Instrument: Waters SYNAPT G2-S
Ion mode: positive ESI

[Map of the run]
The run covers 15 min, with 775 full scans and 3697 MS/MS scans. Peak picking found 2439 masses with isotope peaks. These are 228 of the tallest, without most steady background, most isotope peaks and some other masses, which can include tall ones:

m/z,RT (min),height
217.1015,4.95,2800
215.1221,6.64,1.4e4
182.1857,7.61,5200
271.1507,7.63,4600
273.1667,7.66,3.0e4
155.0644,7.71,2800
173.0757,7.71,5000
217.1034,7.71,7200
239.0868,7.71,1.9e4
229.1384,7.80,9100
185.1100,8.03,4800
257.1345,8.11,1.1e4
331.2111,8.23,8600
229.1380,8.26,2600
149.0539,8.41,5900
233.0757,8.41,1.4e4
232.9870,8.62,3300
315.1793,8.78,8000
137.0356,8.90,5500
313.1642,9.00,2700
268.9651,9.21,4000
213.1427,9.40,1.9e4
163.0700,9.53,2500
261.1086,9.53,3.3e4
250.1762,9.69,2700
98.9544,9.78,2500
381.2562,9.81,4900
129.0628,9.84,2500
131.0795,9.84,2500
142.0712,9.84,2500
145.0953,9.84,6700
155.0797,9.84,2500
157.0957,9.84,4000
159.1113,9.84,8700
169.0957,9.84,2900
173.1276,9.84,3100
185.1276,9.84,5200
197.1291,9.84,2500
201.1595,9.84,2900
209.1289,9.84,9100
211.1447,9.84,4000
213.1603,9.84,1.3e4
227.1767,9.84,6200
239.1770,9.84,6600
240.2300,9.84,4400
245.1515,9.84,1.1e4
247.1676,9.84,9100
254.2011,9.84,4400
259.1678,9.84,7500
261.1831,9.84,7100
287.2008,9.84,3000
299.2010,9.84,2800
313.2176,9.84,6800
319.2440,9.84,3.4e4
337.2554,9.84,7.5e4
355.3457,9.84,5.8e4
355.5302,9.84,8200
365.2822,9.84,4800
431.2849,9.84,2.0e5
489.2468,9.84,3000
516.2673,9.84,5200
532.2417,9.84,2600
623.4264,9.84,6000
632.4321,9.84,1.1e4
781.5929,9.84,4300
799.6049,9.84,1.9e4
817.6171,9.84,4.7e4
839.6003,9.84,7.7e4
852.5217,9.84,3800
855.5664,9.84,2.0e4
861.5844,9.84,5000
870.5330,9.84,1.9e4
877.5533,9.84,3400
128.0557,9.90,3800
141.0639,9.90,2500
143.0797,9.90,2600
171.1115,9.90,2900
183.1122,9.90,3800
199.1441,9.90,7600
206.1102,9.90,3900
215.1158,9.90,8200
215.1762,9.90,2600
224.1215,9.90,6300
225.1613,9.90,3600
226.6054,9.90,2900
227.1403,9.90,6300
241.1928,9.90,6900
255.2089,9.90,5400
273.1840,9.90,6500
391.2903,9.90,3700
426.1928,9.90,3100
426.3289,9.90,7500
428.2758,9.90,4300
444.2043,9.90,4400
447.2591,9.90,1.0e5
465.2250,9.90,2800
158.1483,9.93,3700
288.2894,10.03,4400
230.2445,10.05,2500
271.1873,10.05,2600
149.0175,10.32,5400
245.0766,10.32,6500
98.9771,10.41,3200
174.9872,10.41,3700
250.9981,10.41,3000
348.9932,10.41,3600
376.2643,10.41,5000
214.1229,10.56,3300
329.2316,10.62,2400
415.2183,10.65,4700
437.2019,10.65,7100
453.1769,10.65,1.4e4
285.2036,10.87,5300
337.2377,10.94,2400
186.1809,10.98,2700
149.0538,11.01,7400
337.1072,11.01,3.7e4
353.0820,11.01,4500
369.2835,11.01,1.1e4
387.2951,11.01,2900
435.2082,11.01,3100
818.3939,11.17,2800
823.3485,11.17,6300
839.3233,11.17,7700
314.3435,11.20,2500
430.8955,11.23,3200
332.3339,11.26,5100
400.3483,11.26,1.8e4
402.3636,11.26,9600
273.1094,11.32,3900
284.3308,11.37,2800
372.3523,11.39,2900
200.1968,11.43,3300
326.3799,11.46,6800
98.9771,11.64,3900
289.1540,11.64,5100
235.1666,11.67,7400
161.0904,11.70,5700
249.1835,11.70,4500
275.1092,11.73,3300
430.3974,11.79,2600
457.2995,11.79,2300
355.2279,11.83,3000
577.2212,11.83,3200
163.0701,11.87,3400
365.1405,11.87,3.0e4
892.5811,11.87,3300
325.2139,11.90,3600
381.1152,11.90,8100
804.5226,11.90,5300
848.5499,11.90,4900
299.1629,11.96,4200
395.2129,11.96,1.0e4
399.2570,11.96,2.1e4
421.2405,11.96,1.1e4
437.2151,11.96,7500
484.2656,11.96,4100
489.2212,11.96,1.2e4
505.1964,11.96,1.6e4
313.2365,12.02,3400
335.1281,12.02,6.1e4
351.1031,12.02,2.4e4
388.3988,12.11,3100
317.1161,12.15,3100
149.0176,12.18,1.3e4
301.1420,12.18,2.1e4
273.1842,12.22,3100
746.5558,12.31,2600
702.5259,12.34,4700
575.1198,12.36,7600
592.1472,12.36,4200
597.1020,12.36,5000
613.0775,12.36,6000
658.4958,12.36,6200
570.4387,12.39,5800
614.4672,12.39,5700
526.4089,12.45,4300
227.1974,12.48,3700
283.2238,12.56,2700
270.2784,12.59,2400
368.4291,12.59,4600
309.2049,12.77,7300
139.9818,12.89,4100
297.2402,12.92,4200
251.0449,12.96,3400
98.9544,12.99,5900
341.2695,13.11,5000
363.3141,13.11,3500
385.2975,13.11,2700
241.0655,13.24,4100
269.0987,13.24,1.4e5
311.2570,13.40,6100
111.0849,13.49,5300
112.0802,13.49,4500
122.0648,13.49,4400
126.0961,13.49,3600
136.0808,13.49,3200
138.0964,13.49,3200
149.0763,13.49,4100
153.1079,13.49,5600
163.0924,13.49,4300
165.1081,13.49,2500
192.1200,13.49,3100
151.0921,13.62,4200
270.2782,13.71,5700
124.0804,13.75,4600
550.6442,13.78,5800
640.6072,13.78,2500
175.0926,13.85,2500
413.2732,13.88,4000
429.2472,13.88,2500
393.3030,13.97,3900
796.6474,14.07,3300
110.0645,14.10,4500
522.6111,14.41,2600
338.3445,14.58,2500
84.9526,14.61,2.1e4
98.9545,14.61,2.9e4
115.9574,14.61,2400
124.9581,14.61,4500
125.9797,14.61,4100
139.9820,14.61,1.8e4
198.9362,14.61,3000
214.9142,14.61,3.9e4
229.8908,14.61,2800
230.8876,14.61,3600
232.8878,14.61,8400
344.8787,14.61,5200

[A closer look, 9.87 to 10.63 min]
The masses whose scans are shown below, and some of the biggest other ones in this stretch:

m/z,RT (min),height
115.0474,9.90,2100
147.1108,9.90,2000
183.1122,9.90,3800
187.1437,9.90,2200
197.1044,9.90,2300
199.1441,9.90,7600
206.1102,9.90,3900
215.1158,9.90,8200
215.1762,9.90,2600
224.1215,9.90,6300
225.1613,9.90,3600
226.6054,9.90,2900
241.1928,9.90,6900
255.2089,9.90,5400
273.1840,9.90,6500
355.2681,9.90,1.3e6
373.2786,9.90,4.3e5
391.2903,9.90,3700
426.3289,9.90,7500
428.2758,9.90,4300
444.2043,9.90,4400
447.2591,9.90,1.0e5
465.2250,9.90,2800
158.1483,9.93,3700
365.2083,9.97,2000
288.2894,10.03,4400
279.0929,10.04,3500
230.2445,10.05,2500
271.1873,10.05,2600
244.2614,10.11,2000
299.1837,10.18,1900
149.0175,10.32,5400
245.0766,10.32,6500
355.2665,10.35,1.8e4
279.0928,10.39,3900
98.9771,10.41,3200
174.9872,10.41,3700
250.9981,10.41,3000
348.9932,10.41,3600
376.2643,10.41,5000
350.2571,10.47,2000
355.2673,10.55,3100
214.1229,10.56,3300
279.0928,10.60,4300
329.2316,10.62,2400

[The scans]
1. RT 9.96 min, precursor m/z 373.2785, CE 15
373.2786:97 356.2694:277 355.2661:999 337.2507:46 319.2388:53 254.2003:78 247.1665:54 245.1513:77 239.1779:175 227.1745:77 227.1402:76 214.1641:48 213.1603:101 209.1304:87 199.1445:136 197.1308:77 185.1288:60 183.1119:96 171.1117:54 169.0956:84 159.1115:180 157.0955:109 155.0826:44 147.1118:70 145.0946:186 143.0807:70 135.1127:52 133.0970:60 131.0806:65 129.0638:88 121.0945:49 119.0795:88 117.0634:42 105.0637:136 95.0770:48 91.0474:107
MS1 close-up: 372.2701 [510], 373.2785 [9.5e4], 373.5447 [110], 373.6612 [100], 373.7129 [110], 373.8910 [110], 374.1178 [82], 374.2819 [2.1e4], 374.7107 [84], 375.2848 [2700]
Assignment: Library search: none. Formula candidates: C18H37N4O4+ 0.15. Mass differences fit H2O to 355.2661.

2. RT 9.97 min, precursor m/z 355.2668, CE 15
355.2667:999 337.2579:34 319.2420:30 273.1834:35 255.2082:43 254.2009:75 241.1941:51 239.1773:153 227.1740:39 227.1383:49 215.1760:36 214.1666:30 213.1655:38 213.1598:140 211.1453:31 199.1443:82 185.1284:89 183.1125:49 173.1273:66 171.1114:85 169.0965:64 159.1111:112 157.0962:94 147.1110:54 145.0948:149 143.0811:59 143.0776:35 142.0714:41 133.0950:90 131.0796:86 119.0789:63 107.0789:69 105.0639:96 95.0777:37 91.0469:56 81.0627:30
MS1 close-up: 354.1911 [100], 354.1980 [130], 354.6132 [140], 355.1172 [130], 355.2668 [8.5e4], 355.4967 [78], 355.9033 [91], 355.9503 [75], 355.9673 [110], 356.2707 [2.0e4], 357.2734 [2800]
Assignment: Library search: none. Formula candidates: C18H35N4O3+ 0.47. Mass differences fit H2O to 337.2579.

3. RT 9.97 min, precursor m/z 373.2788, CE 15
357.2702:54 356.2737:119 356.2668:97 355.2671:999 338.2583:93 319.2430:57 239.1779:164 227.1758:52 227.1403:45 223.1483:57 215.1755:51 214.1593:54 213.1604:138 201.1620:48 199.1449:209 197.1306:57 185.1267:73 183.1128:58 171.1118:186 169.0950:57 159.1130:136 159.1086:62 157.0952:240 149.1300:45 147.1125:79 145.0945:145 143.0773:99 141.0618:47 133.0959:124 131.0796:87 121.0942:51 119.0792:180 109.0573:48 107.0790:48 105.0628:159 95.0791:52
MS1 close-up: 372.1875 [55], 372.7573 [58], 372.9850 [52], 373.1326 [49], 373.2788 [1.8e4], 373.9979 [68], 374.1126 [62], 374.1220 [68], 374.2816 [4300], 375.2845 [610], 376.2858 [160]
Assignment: Tentative composition C18H37N4O4+. The call may need more than this one scan.

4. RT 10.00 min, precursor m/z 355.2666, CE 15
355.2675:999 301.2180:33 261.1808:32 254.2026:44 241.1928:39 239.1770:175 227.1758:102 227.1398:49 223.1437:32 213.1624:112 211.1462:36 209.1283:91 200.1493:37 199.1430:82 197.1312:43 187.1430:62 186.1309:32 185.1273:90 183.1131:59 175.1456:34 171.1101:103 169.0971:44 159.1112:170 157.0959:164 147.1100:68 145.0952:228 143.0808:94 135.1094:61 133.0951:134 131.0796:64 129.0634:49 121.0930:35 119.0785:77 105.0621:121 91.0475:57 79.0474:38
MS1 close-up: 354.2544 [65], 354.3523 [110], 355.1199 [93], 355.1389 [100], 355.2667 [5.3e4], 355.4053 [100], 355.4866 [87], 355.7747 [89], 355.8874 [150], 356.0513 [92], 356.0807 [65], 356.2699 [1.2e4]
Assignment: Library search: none. Formula candidates: C18H35N4O3+ 0.46.

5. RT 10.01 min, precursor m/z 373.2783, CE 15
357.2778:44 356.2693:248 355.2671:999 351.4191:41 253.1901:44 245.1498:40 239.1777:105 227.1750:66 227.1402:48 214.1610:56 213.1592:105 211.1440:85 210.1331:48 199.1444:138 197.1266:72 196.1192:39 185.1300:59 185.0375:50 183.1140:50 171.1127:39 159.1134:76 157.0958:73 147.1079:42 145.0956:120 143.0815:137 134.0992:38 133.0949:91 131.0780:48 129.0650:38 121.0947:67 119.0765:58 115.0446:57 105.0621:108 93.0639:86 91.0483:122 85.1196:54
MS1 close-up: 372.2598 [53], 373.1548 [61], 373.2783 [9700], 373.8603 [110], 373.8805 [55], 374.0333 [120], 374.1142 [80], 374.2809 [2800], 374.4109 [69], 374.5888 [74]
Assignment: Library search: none. Formula candidates: C18H37N4O4+ 0.16. Mass differences fit H2O to 355.2671.

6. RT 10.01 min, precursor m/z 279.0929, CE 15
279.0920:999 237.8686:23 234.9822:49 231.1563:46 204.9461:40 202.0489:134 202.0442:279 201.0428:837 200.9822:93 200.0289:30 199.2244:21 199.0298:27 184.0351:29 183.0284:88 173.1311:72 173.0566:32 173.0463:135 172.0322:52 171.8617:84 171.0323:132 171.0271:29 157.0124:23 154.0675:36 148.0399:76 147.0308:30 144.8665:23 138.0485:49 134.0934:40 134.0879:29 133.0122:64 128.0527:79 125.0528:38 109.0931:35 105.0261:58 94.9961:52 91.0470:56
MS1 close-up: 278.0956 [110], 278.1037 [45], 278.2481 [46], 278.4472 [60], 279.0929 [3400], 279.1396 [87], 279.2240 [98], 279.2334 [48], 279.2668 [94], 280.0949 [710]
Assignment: The ion is C18H16OP+. Much of the strong signal is not assigned to this ion.

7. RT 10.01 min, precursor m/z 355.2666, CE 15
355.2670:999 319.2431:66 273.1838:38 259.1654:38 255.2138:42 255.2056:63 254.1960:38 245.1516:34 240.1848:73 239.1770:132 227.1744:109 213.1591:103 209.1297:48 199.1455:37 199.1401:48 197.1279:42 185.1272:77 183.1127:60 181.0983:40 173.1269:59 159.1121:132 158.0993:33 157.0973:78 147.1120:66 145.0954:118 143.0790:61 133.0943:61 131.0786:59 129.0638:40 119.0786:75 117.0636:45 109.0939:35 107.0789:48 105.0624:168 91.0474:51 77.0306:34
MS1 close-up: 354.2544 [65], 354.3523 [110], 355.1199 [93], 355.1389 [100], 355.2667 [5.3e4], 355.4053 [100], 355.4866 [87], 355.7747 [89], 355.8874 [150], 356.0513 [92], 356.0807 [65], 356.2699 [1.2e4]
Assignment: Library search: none. No confident formula. Mass differences fit 2 H2O to 319.2431.

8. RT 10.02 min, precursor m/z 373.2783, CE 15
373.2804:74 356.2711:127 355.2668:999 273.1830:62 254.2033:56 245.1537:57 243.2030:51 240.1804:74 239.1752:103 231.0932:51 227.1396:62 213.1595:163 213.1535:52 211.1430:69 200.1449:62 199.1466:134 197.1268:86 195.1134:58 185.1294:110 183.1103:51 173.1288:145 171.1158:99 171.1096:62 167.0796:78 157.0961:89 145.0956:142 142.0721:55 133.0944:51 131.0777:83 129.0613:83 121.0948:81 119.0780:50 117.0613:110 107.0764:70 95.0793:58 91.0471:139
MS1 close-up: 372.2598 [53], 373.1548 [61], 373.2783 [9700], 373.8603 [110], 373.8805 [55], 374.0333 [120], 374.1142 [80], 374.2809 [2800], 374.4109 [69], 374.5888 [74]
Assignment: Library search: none. Formula candidates: C18H37N4O4+ 0.18. Mass differences fit H2O to 355.2668.

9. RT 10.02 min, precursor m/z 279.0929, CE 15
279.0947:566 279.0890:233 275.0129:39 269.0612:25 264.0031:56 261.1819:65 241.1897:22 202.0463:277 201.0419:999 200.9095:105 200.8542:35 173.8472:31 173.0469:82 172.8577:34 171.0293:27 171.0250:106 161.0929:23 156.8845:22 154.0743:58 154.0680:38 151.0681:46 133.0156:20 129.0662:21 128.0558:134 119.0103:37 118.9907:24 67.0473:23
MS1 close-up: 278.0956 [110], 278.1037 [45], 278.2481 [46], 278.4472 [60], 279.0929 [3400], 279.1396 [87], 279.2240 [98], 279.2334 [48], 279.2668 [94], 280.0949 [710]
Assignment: Likely Triphenylphosphine oxide, O=P(c1ccccc1)(c1ccccc1)c1ccccc1 (C18H15OP, [M+H]+). Much of the strong signal is not assigned to this ion.

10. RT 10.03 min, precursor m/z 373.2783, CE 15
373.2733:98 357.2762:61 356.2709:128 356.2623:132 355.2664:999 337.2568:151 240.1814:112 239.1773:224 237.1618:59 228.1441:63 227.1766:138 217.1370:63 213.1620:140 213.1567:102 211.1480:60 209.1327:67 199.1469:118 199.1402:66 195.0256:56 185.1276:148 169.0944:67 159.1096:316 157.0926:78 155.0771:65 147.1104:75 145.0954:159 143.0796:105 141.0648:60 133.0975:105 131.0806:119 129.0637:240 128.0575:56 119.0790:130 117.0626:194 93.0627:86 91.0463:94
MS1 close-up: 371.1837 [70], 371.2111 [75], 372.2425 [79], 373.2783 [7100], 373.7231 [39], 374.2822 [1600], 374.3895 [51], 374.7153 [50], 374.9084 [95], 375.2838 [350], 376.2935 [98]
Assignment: Tentative composition C18H37N4O4+. The call may need more than this one scan.

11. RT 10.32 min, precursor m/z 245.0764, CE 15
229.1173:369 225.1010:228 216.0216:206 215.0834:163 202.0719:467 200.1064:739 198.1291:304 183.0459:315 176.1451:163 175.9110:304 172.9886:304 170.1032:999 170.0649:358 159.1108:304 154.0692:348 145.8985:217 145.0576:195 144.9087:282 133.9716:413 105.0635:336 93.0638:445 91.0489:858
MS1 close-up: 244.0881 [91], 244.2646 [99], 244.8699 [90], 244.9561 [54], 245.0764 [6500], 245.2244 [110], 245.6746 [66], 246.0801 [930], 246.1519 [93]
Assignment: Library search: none. No confident formula. Mass differences fit HNCO to 202.0719.

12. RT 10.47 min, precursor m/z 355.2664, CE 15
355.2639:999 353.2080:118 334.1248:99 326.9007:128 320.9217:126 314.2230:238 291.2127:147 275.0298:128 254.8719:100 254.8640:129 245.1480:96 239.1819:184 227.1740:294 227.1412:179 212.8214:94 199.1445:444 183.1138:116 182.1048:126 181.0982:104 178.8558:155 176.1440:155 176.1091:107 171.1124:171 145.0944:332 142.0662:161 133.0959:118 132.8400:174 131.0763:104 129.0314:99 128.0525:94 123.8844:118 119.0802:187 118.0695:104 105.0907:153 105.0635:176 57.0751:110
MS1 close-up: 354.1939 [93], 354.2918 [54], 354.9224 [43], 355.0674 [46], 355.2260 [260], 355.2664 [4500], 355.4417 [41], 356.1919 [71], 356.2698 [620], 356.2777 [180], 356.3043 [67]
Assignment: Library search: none. No confident formula.

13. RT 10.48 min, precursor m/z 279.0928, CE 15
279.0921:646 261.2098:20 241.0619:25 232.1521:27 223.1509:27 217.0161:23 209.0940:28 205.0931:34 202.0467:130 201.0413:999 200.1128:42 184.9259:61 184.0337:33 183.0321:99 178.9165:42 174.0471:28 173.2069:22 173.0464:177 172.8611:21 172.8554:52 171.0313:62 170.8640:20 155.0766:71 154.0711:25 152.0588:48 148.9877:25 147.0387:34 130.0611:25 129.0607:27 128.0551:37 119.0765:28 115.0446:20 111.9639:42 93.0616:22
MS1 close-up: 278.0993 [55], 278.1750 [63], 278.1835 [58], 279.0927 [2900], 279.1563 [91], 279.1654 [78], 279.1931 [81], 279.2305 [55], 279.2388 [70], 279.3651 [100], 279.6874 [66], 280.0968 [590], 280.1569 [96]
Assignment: The ion is C18H16OP+. This scan alone may not settle the call. Much of the strong signal is not assigned to this ion.

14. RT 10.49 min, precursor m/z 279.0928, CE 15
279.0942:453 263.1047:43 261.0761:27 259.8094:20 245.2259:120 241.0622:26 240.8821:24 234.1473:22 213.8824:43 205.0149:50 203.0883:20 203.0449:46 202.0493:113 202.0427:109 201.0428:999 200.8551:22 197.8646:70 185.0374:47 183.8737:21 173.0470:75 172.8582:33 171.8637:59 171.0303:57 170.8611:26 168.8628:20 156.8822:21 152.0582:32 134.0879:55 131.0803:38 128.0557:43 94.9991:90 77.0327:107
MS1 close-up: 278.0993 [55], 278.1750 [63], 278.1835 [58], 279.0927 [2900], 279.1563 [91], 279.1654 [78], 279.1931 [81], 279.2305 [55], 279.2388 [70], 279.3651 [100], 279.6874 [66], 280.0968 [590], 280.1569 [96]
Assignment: The ion is C18H16OP+. Much of the strong signal is not assigned to this ion.

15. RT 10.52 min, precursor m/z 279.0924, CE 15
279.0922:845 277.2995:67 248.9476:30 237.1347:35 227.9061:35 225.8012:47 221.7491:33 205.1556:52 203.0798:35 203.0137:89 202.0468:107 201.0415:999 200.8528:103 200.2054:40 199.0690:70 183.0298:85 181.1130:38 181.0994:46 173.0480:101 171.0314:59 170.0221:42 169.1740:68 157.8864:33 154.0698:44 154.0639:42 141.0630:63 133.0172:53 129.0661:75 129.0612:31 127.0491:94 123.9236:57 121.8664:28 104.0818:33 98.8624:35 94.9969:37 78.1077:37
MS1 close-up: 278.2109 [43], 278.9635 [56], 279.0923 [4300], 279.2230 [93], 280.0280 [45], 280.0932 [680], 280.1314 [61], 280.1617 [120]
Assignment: The ion is C18H16OP+. Much of the strong signal is not assigned to this ion.

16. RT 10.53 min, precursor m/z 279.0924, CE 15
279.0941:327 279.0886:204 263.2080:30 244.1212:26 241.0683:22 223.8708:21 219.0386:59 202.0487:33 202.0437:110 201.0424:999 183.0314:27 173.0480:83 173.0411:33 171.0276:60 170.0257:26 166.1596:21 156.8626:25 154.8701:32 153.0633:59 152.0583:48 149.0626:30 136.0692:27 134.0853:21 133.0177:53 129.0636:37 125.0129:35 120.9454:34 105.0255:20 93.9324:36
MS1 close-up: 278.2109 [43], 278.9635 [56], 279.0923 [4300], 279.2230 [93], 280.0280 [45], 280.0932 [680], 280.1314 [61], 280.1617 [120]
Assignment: [M+H]+ of C18H15OP; best candidate, uncertain: Triphenylphosphine oxide, O=P(c1ccccc1)(c1ccccc1)c1ccccc1. Much of the strong signal is not assigned to this ion.

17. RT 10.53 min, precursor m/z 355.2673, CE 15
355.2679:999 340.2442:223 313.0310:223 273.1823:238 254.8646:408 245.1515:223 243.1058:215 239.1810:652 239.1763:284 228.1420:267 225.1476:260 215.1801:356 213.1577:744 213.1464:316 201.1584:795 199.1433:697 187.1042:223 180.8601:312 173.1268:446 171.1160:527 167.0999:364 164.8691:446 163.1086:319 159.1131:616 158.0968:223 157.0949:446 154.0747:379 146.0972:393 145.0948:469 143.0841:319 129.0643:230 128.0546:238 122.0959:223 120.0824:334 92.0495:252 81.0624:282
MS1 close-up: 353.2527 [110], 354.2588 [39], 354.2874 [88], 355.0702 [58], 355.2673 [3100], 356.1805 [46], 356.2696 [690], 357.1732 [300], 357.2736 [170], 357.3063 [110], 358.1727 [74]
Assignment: Tentative composition C18H35N4O3+. The call may need more than this one scan.

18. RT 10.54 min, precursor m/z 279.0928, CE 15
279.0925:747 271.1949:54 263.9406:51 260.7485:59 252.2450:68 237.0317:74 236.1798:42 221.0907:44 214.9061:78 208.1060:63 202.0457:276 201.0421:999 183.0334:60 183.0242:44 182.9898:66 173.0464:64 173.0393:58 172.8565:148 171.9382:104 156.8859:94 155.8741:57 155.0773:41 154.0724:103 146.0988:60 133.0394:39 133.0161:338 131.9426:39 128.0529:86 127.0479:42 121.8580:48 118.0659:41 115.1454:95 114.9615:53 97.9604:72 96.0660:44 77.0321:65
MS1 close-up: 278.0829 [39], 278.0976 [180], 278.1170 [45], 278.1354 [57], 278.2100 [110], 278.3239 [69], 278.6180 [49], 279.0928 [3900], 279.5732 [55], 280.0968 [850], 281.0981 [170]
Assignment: Tentative composition C18H16OP+. Much of the strong signal is not assigned to this ion.

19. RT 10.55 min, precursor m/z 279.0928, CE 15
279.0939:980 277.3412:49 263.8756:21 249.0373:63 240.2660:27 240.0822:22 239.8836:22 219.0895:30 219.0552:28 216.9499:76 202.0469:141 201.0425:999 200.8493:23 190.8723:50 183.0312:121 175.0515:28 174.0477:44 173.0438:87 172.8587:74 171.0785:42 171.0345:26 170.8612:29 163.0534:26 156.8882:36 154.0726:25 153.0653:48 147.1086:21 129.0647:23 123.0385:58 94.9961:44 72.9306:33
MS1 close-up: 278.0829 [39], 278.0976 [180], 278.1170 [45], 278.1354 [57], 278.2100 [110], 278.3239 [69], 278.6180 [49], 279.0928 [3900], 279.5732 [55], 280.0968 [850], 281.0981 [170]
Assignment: The ion is C18H16OP+. This scan alone may not settle the call. Much of the strong signal is not assigned to this ion.

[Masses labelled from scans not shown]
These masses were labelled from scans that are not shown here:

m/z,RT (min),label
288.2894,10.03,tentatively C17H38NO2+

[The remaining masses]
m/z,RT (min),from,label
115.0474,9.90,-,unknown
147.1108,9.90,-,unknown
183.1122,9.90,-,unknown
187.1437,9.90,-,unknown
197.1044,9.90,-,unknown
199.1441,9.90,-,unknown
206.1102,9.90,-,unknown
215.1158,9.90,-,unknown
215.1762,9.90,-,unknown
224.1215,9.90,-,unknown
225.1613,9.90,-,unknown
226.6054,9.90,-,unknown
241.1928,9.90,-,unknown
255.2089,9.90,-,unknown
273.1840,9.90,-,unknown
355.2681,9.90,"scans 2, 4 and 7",unknown
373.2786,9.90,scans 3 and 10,tentatively C18H37N4O4+
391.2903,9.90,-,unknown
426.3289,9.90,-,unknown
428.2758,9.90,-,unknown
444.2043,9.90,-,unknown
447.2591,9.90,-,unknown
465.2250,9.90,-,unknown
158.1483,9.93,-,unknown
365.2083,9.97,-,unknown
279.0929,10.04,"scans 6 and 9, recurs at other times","likely Triphenylphosphine oxide, C18H15OP [M+H]+ (the spectrum may be mixed), usually a lab contaminant (perhaps background, or a peak's tail)"
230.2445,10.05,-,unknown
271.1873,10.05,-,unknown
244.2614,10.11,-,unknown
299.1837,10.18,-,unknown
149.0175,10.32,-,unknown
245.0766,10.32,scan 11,unknown
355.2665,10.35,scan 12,unknown
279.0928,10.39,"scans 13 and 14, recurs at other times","probably C18H16OP+ (the spectrum may be mixed) (perhaps background, or a peak's tail)"
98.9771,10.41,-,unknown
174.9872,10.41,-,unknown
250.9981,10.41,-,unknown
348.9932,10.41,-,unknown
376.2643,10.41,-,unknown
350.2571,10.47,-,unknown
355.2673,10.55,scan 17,tentatively C18H35N4O3+
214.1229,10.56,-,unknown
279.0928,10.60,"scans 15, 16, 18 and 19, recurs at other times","tentatively Triphenylphosphine oxide, C18H15OP [M+H]+ (the spectrum may be mixed), usually a lab contaminant (perhaps background, or a peak's tail)"
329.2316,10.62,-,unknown